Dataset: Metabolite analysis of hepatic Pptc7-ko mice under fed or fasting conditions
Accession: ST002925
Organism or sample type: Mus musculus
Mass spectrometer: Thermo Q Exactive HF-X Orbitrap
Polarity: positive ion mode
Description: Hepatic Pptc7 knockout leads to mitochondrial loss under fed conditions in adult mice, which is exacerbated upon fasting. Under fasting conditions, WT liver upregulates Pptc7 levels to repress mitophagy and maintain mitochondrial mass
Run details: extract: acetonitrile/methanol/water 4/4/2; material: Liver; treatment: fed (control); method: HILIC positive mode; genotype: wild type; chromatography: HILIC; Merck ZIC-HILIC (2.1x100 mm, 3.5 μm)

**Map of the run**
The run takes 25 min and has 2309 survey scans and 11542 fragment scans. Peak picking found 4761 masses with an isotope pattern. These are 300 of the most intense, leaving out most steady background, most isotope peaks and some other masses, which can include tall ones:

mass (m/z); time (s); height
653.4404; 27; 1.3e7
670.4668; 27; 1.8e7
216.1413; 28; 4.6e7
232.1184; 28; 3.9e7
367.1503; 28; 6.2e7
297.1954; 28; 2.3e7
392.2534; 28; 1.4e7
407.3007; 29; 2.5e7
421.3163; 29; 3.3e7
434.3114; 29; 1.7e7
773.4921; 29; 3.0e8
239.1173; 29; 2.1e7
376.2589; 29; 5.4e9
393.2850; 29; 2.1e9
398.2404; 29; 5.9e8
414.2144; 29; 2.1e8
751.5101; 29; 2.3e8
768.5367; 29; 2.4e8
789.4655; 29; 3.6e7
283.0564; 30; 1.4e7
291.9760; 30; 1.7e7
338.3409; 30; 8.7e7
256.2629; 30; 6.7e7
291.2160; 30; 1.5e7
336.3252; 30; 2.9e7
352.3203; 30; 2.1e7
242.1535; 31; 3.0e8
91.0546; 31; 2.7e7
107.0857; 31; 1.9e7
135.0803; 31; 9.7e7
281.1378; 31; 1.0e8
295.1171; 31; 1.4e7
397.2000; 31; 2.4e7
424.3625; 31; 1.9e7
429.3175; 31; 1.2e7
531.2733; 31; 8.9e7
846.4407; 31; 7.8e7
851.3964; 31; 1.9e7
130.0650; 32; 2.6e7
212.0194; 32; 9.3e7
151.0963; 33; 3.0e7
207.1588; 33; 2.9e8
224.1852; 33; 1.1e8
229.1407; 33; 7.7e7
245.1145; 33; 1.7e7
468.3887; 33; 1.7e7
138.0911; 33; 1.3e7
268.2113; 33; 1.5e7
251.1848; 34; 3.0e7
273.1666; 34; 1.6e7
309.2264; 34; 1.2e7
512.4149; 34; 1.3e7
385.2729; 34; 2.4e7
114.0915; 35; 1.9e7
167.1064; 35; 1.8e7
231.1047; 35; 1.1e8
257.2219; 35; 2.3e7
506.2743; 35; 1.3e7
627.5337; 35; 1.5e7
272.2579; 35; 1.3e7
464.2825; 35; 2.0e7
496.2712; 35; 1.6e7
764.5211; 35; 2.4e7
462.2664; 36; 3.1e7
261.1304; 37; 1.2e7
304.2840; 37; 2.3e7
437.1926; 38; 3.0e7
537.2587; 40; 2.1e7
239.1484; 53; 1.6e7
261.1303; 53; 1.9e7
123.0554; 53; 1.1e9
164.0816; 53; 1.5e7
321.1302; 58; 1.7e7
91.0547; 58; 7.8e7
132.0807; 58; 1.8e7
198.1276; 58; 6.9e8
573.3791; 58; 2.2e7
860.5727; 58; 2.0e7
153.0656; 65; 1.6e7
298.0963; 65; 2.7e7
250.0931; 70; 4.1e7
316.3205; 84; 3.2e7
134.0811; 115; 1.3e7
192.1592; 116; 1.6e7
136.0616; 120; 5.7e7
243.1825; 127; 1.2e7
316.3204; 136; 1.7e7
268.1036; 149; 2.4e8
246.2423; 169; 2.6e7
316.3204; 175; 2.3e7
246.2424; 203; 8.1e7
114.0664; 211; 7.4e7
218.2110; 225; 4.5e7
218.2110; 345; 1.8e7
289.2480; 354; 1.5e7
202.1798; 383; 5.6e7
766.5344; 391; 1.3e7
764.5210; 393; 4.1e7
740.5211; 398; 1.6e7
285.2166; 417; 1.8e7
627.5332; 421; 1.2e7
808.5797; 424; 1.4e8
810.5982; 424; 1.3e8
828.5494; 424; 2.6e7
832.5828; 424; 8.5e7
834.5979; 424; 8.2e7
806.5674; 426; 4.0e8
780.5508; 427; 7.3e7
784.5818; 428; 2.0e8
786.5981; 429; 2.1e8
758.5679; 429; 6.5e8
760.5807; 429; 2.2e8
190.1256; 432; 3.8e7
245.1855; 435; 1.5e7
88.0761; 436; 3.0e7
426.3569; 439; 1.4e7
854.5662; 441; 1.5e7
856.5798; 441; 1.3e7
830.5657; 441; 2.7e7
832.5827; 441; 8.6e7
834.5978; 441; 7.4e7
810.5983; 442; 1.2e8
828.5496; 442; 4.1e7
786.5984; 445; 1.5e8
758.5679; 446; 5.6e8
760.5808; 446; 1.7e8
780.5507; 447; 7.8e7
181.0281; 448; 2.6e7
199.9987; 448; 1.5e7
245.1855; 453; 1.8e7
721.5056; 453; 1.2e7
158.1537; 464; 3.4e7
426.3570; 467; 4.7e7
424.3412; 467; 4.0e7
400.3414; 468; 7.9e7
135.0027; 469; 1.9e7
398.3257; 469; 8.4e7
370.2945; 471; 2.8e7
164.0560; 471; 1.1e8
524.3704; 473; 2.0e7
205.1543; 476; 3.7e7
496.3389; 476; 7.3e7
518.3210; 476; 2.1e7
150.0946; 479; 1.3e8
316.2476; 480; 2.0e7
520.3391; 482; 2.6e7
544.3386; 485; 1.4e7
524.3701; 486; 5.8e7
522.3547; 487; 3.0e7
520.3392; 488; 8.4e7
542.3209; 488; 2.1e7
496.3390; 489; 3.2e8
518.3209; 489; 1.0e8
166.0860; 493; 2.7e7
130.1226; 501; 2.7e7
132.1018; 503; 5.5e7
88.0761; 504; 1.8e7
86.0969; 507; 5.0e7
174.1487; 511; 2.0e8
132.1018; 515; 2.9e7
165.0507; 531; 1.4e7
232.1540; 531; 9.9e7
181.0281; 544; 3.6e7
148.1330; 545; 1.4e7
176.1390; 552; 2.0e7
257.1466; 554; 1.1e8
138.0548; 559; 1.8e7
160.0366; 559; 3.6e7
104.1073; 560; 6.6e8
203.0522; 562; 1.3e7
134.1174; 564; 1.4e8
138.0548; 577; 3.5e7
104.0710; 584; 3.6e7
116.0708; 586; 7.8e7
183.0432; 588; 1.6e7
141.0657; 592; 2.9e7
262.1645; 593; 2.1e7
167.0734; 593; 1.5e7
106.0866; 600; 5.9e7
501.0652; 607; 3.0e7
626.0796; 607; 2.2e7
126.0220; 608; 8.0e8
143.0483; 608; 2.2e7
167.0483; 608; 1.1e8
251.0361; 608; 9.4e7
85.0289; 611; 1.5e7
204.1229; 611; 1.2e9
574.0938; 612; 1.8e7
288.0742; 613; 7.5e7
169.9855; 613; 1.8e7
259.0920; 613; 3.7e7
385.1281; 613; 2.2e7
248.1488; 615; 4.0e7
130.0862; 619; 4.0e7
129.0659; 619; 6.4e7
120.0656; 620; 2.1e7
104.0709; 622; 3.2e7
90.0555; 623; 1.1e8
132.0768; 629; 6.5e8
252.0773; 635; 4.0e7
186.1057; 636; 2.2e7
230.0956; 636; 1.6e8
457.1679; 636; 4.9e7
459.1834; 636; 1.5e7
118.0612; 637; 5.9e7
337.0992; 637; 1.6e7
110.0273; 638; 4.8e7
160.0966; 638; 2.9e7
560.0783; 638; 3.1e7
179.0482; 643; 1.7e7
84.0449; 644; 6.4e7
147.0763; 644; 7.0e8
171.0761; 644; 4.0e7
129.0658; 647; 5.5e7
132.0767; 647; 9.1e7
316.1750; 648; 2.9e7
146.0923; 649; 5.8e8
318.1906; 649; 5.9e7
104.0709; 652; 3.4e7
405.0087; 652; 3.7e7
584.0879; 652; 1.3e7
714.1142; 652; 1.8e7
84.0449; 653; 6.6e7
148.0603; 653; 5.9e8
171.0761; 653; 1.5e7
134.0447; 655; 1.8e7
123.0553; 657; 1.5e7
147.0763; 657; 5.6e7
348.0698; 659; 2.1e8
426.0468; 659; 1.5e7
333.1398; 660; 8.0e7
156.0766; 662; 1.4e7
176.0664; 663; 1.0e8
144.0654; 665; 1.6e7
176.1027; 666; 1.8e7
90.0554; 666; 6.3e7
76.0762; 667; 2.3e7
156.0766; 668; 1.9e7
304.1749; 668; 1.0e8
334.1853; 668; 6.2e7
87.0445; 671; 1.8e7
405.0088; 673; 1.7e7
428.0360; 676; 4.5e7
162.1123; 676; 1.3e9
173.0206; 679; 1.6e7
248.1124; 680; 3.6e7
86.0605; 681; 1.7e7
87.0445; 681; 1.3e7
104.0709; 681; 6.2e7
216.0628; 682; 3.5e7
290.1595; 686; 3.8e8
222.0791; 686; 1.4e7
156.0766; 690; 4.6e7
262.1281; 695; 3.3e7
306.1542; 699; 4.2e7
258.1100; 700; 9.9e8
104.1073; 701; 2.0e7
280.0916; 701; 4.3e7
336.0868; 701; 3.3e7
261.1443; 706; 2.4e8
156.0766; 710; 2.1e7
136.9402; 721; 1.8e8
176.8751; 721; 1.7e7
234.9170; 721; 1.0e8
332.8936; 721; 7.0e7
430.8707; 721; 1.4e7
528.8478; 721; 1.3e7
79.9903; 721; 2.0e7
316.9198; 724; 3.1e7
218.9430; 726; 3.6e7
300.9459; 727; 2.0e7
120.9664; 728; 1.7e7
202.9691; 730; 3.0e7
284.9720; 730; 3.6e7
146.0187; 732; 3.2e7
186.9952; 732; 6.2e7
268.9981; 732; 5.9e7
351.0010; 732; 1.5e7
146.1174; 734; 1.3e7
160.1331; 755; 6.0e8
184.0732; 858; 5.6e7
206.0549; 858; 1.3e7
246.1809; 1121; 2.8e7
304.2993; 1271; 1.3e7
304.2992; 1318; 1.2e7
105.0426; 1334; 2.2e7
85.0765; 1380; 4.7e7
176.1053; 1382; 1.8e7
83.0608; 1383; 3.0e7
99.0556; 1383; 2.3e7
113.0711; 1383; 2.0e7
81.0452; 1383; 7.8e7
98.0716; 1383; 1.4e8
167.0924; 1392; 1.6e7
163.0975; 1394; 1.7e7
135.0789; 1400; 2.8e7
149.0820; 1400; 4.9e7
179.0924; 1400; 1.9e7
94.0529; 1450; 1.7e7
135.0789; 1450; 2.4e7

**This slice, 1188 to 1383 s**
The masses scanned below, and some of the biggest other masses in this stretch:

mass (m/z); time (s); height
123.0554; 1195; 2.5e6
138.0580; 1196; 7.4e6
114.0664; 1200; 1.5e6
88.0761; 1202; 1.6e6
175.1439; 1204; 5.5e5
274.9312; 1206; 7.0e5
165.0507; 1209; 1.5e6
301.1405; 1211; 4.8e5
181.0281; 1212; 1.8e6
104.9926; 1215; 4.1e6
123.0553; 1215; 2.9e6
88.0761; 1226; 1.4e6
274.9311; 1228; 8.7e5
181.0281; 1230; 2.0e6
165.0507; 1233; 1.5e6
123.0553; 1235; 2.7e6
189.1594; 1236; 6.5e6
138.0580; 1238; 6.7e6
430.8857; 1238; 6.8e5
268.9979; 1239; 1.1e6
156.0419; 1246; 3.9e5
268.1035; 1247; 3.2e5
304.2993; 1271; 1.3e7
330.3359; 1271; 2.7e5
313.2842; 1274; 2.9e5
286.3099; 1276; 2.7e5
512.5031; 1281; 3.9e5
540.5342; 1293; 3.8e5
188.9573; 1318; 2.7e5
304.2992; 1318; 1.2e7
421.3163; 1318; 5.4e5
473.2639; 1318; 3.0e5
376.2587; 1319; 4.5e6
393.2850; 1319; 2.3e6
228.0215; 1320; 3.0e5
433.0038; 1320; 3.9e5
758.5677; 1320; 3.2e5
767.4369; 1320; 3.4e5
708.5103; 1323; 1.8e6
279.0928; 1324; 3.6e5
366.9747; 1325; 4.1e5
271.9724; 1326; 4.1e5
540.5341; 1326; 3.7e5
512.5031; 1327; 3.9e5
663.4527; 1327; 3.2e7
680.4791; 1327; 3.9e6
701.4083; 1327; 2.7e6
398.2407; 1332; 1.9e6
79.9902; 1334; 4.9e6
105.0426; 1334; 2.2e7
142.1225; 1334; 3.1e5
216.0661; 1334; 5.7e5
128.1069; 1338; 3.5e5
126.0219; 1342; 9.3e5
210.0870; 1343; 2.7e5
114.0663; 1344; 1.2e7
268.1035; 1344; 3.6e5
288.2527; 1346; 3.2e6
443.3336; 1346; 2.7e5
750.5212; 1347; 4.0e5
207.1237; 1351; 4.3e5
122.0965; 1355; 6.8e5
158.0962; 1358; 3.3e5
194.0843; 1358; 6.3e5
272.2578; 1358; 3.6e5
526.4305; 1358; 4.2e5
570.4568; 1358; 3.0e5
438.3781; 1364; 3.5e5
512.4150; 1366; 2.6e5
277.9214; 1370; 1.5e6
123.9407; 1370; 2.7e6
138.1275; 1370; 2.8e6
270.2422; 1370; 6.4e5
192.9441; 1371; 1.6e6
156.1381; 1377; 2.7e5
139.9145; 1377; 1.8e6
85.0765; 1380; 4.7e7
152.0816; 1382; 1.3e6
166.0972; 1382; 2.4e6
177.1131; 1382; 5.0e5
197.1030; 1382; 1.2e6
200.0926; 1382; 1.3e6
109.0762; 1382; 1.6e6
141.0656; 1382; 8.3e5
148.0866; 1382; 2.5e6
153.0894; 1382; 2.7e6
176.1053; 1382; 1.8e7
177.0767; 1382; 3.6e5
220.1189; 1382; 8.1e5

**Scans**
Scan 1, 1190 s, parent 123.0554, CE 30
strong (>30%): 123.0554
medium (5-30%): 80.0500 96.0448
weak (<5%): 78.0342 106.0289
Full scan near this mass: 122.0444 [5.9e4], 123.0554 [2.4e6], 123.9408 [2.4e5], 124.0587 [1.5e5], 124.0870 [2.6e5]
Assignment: [M+H]+ of C6H6N2O; best candidate, uncertain: Nicotinamide, NC(=O)c1cccnc1. Class: Pyridines and derivatives.
Chance of each structure for C6H6N2O [M+H]+:
- Nicotinamide, NC(=O)c1cccnc1 (0.65)
- none of these (0.35)
Assigned peaks:
- m/z 78.0342 C5H4N+ (CH3NO lost)
- m/z 80.0500 C5H6N+ (HNCO lost)
- m/z 96.0448 C5H6NO+ (HCN lost)
- m/z 106.0289 C6H4NO+ (NH3 lost)
- m/z 123.0554 C6H7N2O+ (precursor)

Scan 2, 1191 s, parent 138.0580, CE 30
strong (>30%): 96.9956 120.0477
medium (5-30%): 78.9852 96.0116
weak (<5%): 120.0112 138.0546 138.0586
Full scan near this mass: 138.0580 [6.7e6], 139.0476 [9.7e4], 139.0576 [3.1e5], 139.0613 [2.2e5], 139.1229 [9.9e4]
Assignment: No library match. Formula: undetermined. Neutral losses: H2O to 120.0477, C3H9N to 78.9852.

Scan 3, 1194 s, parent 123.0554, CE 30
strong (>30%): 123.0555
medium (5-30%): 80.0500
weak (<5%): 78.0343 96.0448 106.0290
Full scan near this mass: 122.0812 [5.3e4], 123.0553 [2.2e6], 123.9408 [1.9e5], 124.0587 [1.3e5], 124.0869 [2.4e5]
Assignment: [M+H]+ of C6H6N2O; best candidate, uncertain: Nicotinamide, NC(=O)c1cccnc1. Class: Pyridines and derivatives.
Chance of each structure for C6H6N2O [M+H]+:
- Nicotinamide, NC(=O)c1cccnc1 (0.65)
- none of these (0.35)
Assigned peaks:
- m/z 78.0343 C5H4N+ (CH3NO lost)
- m/z 80.0500 C5H6N+ (HNCO lost)
- m/z 96.0448 C5H6NO+ (HCN lost)
- m/z 106.0290 C6H4NO+ (NH3 lost)
- m/z 123.0555 C6H7N2O+ (precursor)

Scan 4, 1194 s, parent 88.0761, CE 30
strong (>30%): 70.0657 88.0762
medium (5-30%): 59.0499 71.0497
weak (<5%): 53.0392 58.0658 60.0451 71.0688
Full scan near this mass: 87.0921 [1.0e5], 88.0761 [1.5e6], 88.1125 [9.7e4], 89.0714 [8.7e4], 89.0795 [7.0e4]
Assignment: C4H10NO+; most likely C4H9NO as [M+H]+. No structure assigned.
Chance of each structure for C4H9NO [M+H]+:
- 3-aminobut-3-en-2-ol, C=C(N)C(C)O (0.12)
- 1-aminobut-3-en-1-ol, C=CCC(N)O (0.04)
- 2-methylazetidin-2-ol, CC1(O)CCN1 (0.04)
- none of these (0.80)
Assigned peaks:
- m/z 53.0392 C4H5+ (H2O + NH3 lost)
- m/z 59.0499 C3H7O+ (CH3N lost)
- m/z 70.0657 C4H8N+ (H2O lost)
- m/z 71.0497 C4H7O+ (NH3 lost)
- m/z 88.0762 C4H10NO+ (precursor)

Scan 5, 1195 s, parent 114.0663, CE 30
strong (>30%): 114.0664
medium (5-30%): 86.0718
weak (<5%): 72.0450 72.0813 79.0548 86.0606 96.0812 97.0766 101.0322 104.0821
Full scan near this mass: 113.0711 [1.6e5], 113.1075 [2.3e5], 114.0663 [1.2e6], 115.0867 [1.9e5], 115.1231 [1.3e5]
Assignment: [M+H]+ of C4H7N3O; a weak lead is Creatinine, CN1CC(=O)NC1=N or something close to it.
Chance of each structure:
- Creatinine, CN1CC(=O)NC1=N as [M+H]+ (0.38)
- Creatine, CN(CC(=O)O)C(=N)N as [M+H-H2O]+ (0.07)
- none of these (0.55)
Assigned peaks:
- m/z 72.0450 C3H6NO+ (CH2N2 lost)
- m/z 86.0718 C3H8N3+ (CO lost)
- m/z 114.0664 C4H8N3O+ (precursor)

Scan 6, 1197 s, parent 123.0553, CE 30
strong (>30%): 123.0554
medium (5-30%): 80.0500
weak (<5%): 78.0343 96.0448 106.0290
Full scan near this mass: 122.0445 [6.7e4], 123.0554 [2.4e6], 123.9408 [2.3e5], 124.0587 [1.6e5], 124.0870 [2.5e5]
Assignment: [M+H]+ of C6H6N2O; best candidate, uncertain: Nicotinamide, NC(=O)c1cccnc1. Class: Pyridines and derivatives.
Chance of each structure for C6H6N2O [M+H]+:
- Nicotinamide, NC(=O)c1cccnc1 (0.64)
- none of these (0.36)
Assigned peaks:
- m/z 80.0500 C5H6N+ (HNCO lost)
- m/z 96.0448 C5H6NO+ (HCN lost)
- m/z 106.0290 C6H4NO+ (NH3 lost)
- m/z 123.0554 C6H7N2O+ (precursor)

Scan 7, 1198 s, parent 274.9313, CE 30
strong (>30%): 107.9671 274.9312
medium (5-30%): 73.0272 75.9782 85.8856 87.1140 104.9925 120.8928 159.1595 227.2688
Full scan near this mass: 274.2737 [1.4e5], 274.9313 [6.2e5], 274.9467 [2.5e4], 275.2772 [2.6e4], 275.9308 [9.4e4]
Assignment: Likely inorganic or metal-containing ion. A better scan would help confirm this.

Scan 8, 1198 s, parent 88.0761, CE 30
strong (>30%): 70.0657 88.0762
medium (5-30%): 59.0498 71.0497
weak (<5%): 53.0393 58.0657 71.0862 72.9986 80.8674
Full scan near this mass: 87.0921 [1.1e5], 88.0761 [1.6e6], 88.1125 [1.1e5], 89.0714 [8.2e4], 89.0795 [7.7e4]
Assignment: C4H10NO+; most likely C4H9NO as [M+H]+. No structure assigned.
Chance of each structure for C4H9NO [M+H]+:
- 3-aminobut-3-en-2-ol, C=C(N)C(C)O (0.12)
- 1-aminobut-3-en-1-ol, C=CCC(N)O (0.04)
- 2-methylazetidin-2-ol, CC1(O)CCN1 (0.04)
- none of these (0.80)
Assigned peaks:
- m/z 53.0393 C4H5+ (H2O + NH3 lost)
- m/z 59.0498 C3H7O+ (CH3N lost)
- m/z 70.0657 C4H8N+ (H2O lost)
- m/z 71.0497 C4H7O+ (NH3 lost)
- m/z 88.0762 C4H10NO+ (precursor)

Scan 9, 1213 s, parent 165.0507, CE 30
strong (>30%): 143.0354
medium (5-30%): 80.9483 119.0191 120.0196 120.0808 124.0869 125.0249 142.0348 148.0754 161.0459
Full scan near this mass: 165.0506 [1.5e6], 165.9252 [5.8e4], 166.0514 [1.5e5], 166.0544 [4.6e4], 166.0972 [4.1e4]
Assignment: Reads as magnesium adduct ion (MgC6H9N2O2+). A better scan would help confirm this.

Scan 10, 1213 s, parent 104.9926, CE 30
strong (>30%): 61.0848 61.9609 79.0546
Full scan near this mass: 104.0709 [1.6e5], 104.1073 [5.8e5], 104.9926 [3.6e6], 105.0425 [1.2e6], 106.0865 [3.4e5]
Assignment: Tentative composition CHN2O4+. Possibly formed in the source.

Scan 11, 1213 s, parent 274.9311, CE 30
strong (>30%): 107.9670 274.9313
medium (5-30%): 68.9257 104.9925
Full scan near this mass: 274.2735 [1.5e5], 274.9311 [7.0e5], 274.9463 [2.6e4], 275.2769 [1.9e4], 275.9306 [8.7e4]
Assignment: Likely inorganic or metal-containing ion. A better scan would help confirm this.

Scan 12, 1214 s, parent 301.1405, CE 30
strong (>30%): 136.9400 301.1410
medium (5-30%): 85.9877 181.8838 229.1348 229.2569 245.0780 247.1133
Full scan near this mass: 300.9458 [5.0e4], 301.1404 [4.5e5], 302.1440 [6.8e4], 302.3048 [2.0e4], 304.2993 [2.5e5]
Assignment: Tentative composition C16H22NaO4+.

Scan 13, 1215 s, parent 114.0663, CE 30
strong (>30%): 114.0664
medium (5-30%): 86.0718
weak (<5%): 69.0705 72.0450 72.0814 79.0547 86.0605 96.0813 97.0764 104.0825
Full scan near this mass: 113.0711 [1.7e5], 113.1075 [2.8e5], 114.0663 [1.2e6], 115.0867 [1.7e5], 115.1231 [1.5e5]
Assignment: [M+H]+ of C4H7N3O; a weak lead is Creatinine, CN1CC(=O)NC1=N or something close to it.
Chance of each structure:
- Creatinine, CN1CC(=O)NC1=N as [M+H]+ (0.38)
- Creatine, CN(CC(=O)O)C(=N)N as [M+H-H2O]+ (0.07)
- none of these (0.55)
Assigned peaks:
- m/z 72.0450 C3H6NO+ (CH2N2 lost)
- m/z 86.0718 C3H8N3+ (CO lost)
- m/z 114.0664 C4H8N3O+ (precursor)

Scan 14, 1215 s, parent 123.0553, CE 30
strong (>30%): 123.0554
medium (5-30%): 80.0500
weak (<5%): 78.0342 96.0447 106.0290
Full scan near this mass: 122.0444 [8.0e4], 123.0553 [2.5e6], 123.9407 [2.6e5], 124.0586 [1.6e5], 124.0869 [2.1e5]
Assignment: [M+H]+ of C6H6N2O; best candidate, uncertain: Nicotinamide, NC(=O)c1cccnc1.
Chance of each structure for C6H6N2O [M+H]+:
- Nicotinamide, NC(=O)c1cccnc1 (0.65)
- none of these (0.35)
Assigned peaks:
- m/z 78.0342 C5H4N+ (CH3NO lost)
- m/z 80.0500 C5H6N+ (HNCO lost)
- m/z 96.0447 C5H6NO+ (HCN lost)
- m/z 106.0290 C6H4NO+ (NH3 lost)
- m/z 123.0554 C6H7N2O+ (precursor)

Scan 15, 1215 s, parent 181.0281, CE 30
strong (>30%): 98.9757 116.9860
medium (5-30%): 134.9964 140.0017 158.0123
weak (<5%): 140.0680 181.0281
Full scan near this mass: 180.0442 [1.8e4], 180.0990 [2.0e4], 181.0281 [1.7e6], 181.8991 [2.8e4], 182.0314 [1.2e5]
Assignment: Reads as calcium adduct ion (CaC6H9N2O2+).

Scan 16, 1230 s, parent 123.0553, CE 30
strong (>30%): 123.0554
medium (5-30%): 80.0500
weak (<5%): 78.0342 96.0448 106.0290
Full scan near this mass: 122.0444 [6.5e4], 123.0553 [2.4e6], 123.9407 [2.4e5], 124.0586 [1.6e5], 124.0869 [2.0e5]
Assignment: [M+H]+ of C6H6N2O; best candidate, uncertain: Nicotinamide, NC(=O)c1cccnc1. Class: Pyridines and derivatives.
Chance of each structure for C6H6N2O [M+H]+:
- Nicotinamide, NC(=O)c1cccnc1 (0.64)
- none of these (0.36)
Assigned peaks:
- m/z 80.0500 C5H6N+ (HNCO lost)
- m/z 96.0448 C5H6NO+ (HCN lost)
- m/z 106.0290 C6H4NO+ (NH3 lost)
- m/z 123.0554 C6H7N2O+ (precursor)

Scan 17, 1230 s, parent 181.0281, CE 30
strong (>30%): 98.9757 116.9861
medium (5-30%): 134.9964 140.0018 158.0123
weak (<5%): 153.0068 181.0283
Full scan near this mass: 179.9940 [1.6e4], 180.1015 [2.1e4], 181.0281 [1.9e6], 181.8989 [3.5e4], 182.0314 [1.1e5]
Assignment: Reads as calcium adduct ion (CaC6H9N2O2+).

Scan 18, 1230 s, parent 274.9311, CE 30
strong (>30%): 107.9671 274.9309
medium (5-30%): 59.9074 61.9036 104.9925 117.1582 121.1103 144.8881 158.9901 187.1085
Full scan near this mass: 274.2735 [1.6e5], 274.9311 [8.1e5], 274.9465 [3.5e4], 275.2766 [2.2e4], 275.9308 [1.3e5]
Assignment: Likely inorganic or metal-containing ion. A better scan would help confirm this.

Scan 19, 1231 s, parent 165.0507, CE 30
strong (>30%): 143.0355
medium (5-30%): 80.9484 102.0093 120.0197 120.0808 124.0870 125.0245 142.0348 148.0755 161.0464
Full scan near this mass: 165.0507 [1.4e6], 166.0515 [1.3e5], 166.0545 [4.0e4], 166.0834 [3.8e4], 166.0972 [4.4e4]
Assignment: Reads as magnesium adduct ion (MgC6H9N2O2+). A better scan would help confirm this.

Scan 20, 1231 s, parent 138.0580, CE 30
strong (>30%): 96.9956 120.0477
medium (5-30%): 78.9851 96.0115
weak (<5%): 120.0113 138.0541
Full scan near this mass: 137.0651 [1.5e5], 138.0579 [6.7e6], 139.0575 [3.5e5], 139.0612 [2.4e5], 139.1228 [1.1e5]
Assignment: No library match. Formula: undetermined. Neutral losses: H2O to 120.0477, C3H9N to 78.9851.

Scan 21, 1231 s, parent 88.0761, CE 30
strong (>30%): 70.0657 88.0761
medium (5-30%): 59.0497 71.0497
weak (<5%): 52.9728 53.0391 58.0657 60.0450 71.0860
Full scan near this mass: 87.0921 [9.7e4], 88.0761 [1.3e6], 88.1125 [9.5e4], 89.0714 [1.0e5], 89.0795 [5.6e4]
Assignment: C4H10NO+; most likely C4H9NO as [M+H]+. No structure assigned.
Chance of each structure for C4H9NO [M+H]+:
- 3-aminobut-3-en-2-ol, C=C(N)C(C)O (0.12)
- 1-aminobut-3-en-1-ol, C=CCC(N)O (0.04)
- 2-methylazetidin-2-ol, CC1(O)CCN1 (0.04)
- none of these (0.80)
Assigned peaks:
- m/z 53.0391 C4H5+ (H2O + NH3 lost)
- m/z 59.0497 C3H7O+ (CH3N lost)
- m/z 60.0450 C2H6NO+ (C2H4 lost)
- m/z 70.0657 C4H8N+ (H2O lost)
- m/z 71.0497 C4H7O+ (NH3 lost)
- m/z 88.0761 C4H10NO+ (precursor)

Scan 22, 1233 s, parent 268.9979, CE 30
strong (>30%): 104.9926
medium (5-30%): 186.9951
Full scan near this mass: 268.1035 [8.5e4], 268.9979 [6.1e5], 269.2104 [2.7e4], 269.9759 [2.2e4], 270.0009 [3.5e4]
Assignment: Reads as salt cluster ion (C6H9O6Na4+).

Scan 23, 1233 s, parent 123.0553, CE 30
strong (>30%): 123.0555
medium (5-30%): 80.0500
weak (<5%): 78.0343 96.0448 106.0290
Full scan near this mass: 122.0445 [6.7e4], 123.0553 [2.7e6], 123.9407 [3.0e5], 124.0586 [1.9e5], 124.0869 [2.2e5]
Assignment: [M+H]+ of C6H6N2O; best candidate, uncertain: Nicotinamide, NC(=O)c1cccnc1. Class: Pyridines and derivatives.
Chance of each structure for C6H6N2O [M+H]+:
- Nicotinamide, NC(=O)c1cccnc1 (0.64)
- none of these (0.36)
Assigned peaks:
- m/z 80.0500 C5H6N+ (HNCO lost)
- m/z 96.0448 C5H6NO+ (HCN lost)
- m/z 106.0290 C6H4NO+ (NH3 lost)
- m/z 123.0555 C6H7N2O+ (precursor)

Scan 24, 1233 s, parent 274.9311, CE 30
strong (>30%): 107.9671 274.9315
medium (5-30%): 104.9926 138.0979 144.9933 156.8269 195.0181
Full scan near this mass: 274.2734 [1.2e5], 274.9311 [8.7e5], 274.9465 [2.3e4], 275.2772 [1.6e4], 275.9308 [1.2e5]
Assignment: Likely inorganic or metal-containing ion. A better scan would help confirm this.

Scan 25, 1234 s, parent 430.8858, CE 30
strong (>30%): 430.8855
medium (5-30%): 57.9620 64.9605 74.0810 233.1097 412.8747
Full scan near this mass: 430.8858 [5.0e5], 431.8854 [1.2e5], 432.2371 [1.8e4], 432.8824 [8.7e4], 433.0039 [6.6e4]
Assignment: Likely inorganic or metal-containing ion.

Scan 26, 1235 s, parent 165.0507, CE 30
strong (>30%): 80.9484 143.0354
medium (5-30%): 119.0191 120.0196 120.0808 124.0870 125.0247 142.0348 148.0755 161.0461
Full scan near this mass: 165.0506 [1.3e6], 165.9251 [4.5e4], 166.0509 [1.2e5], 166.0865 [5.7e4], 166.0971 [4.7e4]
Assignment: Reads as magnesium adduct ion (MgC6H9N2O2+). A better scan would help confirm this.

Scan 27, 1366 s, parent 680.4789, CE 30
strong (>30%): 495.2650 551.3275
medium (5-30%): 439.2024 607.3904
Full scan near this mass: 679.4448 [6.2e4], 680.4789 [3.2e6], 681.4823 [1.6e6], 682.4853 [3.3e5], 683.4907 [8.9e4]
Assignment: [M+NH4]+ of C42H63O4P; a weak lead is Tris(2,4-di-tert-butylphenyl)phosphate, CC(C)(C)c1ccc(OP(=O)(Oc2ccc(C(C)(C)C)cc2C(C)(C)C)Oc2ccc(C(C)(C)C)cc2C(C)(C)C)c(C(C)(C)C)c1 or something close to it. Class: Organic phosphoric acids and derivatives.
Chance of each structure for C42H63O4P [M+NH4]+:
- Tris(2,4-di-tert-butylphenyl)phosphate, CC(C)(C)c1ccc(OP(=O)(Oc2ccc(C(C)(C)C)cc2C(C)(C)C)Oc2ccc(C(C)(C)C)cc2C(C)(C)C)c(C(C)(C)C)c1 (0.32)
- none of these (0.68)
Assigned peaks:
- m/z 439.2024 C26H32O4P+
- m/z 495.2650 C30H40O4P+
- m/z 551.3275 C34H48O4P+
- m/z 607.3904 C38H56O4P+ (C4H11N lost)

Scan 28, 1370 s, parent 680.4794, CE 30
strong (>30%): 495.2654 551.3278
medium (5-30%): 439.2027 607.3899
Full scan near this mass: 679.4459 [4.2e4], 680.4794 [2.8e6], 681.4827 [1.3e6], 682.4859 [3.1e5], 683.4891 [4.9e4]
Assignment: [M+NH4]+ of C42H63O4P; a weak lead is Tris(2,4-di-tert-butylphenyl)phosphate, CC(C)(C)c1ccc(OP(=O)(Oc2ccc(C(C)(C)C)cc2C(C)(C)C)Oc2ccc(C(C)(C)C)cc2C(C)(C)C)c(C(C)(C)C)c1 or something close to it. Class: Organic phosphoric acids and derivatives.
Chance of each structure for C42H63O4P [M+NH4]+:
- Tris(2,4-di-tert-butylphenyl)phosphate, CC(C)(C)c1ccc(OP(=O)(Oc2ccc(C(C)(C)C)cc2C(C)(C)C)Oc2ccc(C(C)(C)C)cc2C(C)(C)C)c(C(C)(C)C)c1 (0.32)
- none of these (0.68)
Assigned peaks:
- m/z 439.2027 C26H32O4P+
- m/z 495.2654 C30H40O4P+
- m/z 551.3278 C34H48O4P+
- m/z 607.3899 C38H56O4P+ (C4H11N lost)

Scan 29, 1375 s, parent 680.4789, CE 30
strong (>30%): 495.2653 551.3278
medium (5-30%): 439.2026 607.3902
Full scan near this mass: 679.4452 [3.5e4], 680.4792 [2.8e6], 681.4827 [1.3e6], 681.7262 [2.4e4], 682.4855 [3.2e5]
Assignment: [M+NH4]+ of C42H63O4P; a weak lead is Tris(2,4-di-tert-butylphenyl)phosphate, CC(C)(C)c1ccc(OP(=O)(Oc2ccc(C(C)(C)C)cc2C(C)(C)C)Oc2ccc(C(C)(C)C)cc2C(C)(C)C)c(C(C)(C)C)c1 or something close to it.
Chance of each structure for C42H63O4P [M+NH4]+:
- Tris(2,4-di-tert-butylphenyl)phosphate, CC(C)(C)c1ccc(OP(=O)(Oc2ccc(C(C)(C)C)cc2C(C)(C)C)Oc2ccc(C(C)(C)C)cc2C(C)(C)C)c(C(C)(C)C)c1 (0.31)
- none of these (0.69)
Assigned peaks:
- m/z 439.2026 C26H32O4P+
- m/z 495.2653 C30H40O4P+
- m/z 551.3278 C34H48O4P+
- m/z 607.3902 C38H56O4P+ (C4H11N lost)

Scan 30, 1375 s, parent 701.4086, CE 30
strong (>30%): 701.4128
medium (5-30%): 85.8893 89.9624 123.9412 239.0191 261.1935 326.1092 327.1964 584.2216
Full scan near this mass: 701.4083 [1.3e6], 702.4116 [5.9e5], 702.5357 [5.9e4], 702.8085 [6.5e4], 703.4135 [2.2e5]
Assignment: The ion is C42H63KO4P+. This ion alone may not settle the call.

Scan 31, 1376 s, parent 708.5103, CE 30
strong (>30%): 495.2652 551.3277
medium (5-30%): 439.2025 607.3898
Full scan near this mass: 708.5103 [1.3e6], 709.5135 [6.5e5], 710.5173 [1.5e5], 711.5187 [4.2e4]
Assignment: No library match. Candidate ion formulas, none certain: C44H71NO4P+, score 0.31.

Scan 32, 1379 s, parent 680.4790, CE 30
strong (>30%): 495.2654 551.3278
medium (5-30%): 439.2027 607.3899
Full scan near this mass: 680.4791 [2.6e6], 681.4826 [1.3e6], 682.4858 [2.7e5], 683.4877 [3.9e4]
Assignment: [M+NH4]+ of C42H63O4P; a weak lead is Tris(2,4-di-tert-butylphenyl)phosphate, CC(C)(C)c1ccc(OP(=O)(Oc2ccc(C(C)(C)C)cc2C(C)(C)C)Oc2ccc(C(C)(C)C)cc2C(C)(C)C)c(C(C)(C)C)c1 or something close to it. Class: Organic phosphoric acids and derivatives.
Chance of each structure for C42H63O4P [M+NH4]+:
- Tris(2,4-di-tert-butylphenyl)phosphate, CC(C)(C)c1ccc(OP(=O)(Oc2ccc(C(C)(C)C)cc2C(C)(C)C)Oc2ccc(C(C)(C)C)cc2C(C)(C)C)c(C(C)(C)C)c1 (0.32)
- none of these (0.68)
Assigned peaks:
- m/z 439.2027 C26H32O4P+
- m/z 495.2654 C30H40O4P+
- m/z 551.3278 C34H48O4P+
- m/z 607.3899 C38H56O4P+ (C4H11N lost)

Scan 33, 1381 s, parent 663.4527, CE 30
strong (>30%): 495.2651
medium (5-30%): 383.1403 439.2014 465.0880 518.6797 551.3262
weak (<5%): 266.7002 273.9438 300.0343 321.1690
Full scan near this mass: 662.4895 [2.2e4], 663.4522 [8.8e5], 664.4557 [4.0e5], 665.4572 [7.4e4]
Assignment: [M+H]+ of C42H63O4P; probably Tris(2,4-di-tert-butylphenyl)phosphate, CC(C)(C)c1ccc(OP(=O)(Oc2ccc(C(C)(C)C)cc2C(C)(C)C)Oc2ccc(C(C)(C)C)cc2C(C)(C)C)c(C(C)(C)C)c1 or a near isomer. Class: Organic phosphoric acids and derivatives.
Chance of each structure for C42H63O4P [M+H]+:
- Tris(2,4-di-tert-butylphenyl)phosphate, CC(C)(C)c1ccc(OP(=O)(Oc2ccc(C(C)(C)C)cc2C(C)(C)C)Oc2ccc(C(C)(C)C)cc2C(C)(C)C)c(C(C)(C)C)c1 (0.42)
- tris(3,5-ditert-butylphenyl) phosphate, CC(C)(C)c1cc(OP(=O)(Oc2cc(C(C)(C)C)cc(C(C)(C)C)c2)Oc2cc(C(C)(C)C)cc(C(C)(C)C)c2)cc(C(C)(C)C)c1 (0.03)
- none of these (0.55)
Assigned peaks:
- m/z 383.1403 C22H24O4P+
- m/z 495.2651 C30H40O4P+

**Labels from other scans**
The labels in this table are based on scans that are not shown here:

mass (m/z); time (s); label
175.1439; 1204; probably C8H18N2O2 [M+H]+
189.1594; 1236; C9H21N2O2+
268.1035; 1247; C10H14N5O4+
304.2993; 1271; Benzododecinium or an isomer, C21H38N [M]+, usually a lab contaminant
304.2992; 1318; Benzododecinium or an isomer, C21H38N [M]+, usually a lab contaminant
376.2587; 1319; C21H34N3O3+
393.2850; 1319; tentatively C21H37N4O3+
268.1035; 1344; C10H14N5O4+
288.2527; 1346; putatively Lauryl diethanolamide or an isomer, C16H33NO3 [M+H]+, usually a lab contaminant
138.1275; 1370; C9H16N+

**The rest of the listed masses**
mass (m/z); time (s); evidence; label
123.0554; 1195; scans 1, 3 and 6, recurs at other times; tentatively Nicotinamide, C6H6N2O [M+H]+ (perhaps background, or a peak's tail)
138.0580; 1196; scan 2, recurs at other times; unassigned (perhaps background, or a peak's tail)
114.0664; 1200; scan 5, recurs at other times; tentatively Creatinine or an isomer, C4H7N3O [M+H]+ (perhaps background, or a peak's tail)
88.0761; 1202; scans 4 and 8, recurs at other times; probably C4H9NO [M+H]+ (perhaps background, or a peak's tail)
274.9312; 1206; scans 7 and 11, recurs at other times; probably an inorganic or metal-containing ion (perhaps background, or a peak's tail)
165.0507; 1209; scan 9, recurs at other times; probably a magnesium adduct ion (perhaps background, or a peak's tail)
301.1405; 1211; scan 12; tentatively C16H22NaO4+
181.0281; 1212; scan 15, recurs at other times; probably a calcium adduct ion (perhaps background, or a peak's tail)
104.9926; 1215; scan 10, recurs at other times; tentatively CHN2O4+ (perhaps background, or a peak's tail)
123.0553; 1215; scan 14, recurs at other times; tentatively Nicotinamide, C6H6N2O [M+H]+ (perhaps background, or a peak's tail)
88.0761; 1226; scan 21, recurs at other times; probably C4H9NO [M+H]+ (perhaps background, or a peak's tail)
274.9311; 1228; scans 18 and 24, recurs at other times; probably an inorganic or metal-containing ion (perhaps background, or a peak's tail)
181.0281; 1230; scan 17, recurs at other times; probably a calcium adduct ion (perhaps background, or a peak's tail)
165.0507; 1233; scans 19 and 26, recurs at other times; probably a magnesium adduct ion (perhaps background, or a peak's tail)
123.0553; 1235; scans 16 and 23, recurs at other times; tentatively Nicotinamide, C6H6N2O [M+H]+ (perhaps background, or a peak's tail)
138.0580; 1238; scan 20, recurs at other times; unassigned (perhaps background, or a peak's tail)
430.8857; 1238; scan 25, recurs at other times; probably an inorganic or metal-containing ion (perhaps background, or a peak's tail)
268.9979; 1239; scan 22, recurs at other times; probably a salt cluster ion (perhaps background, or a peak's tail)
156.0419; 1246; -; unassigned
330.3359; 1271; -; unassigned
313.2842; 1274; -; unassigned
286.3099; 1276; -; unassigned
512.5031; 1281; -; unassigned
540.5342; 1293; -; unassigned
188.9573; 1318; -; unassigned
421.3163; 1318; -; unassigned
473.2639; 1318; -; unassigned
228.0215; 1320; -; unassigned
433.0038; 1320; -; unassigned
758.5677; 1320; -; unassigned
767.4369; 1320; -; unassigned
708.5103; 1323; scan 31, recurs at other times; unassigned (perhaps background, or a peak's tail)
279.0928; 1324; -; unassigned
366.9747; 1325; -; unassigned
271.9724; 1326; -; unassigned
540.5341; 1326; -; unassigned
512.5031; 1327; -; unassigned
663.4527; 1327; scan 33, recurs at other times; likely Tris(2,4-di-tert-butylphenyl)phosphate or an isomer, C42H63O4P [M+H]+, usually a lab contaminant (perhaps background, or a peak's tail)
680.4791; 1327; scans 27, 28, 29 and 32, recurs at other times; tentatively Tris(2,4-di-tert-butylphenyl)phosphate or an isomer, C42H63O4P [M+NH4]+, usually a lab contaminant (perhaps background, or a peak's tail)
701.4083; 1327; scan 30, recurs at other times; probably C42H63KO4P+ (perhaps background, or a peak's tail)
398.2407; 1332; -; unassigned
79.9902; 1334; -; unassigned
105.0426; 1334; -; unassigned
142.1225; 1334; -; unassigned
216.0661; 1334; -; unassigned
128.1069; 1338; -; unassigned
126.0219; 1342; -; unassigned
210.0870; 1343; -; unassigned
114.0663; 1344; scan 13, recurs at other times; tentatively Creatinine or an isomer, C4H7N3O [M+H]+ (perhaps background, or a peak's tail)
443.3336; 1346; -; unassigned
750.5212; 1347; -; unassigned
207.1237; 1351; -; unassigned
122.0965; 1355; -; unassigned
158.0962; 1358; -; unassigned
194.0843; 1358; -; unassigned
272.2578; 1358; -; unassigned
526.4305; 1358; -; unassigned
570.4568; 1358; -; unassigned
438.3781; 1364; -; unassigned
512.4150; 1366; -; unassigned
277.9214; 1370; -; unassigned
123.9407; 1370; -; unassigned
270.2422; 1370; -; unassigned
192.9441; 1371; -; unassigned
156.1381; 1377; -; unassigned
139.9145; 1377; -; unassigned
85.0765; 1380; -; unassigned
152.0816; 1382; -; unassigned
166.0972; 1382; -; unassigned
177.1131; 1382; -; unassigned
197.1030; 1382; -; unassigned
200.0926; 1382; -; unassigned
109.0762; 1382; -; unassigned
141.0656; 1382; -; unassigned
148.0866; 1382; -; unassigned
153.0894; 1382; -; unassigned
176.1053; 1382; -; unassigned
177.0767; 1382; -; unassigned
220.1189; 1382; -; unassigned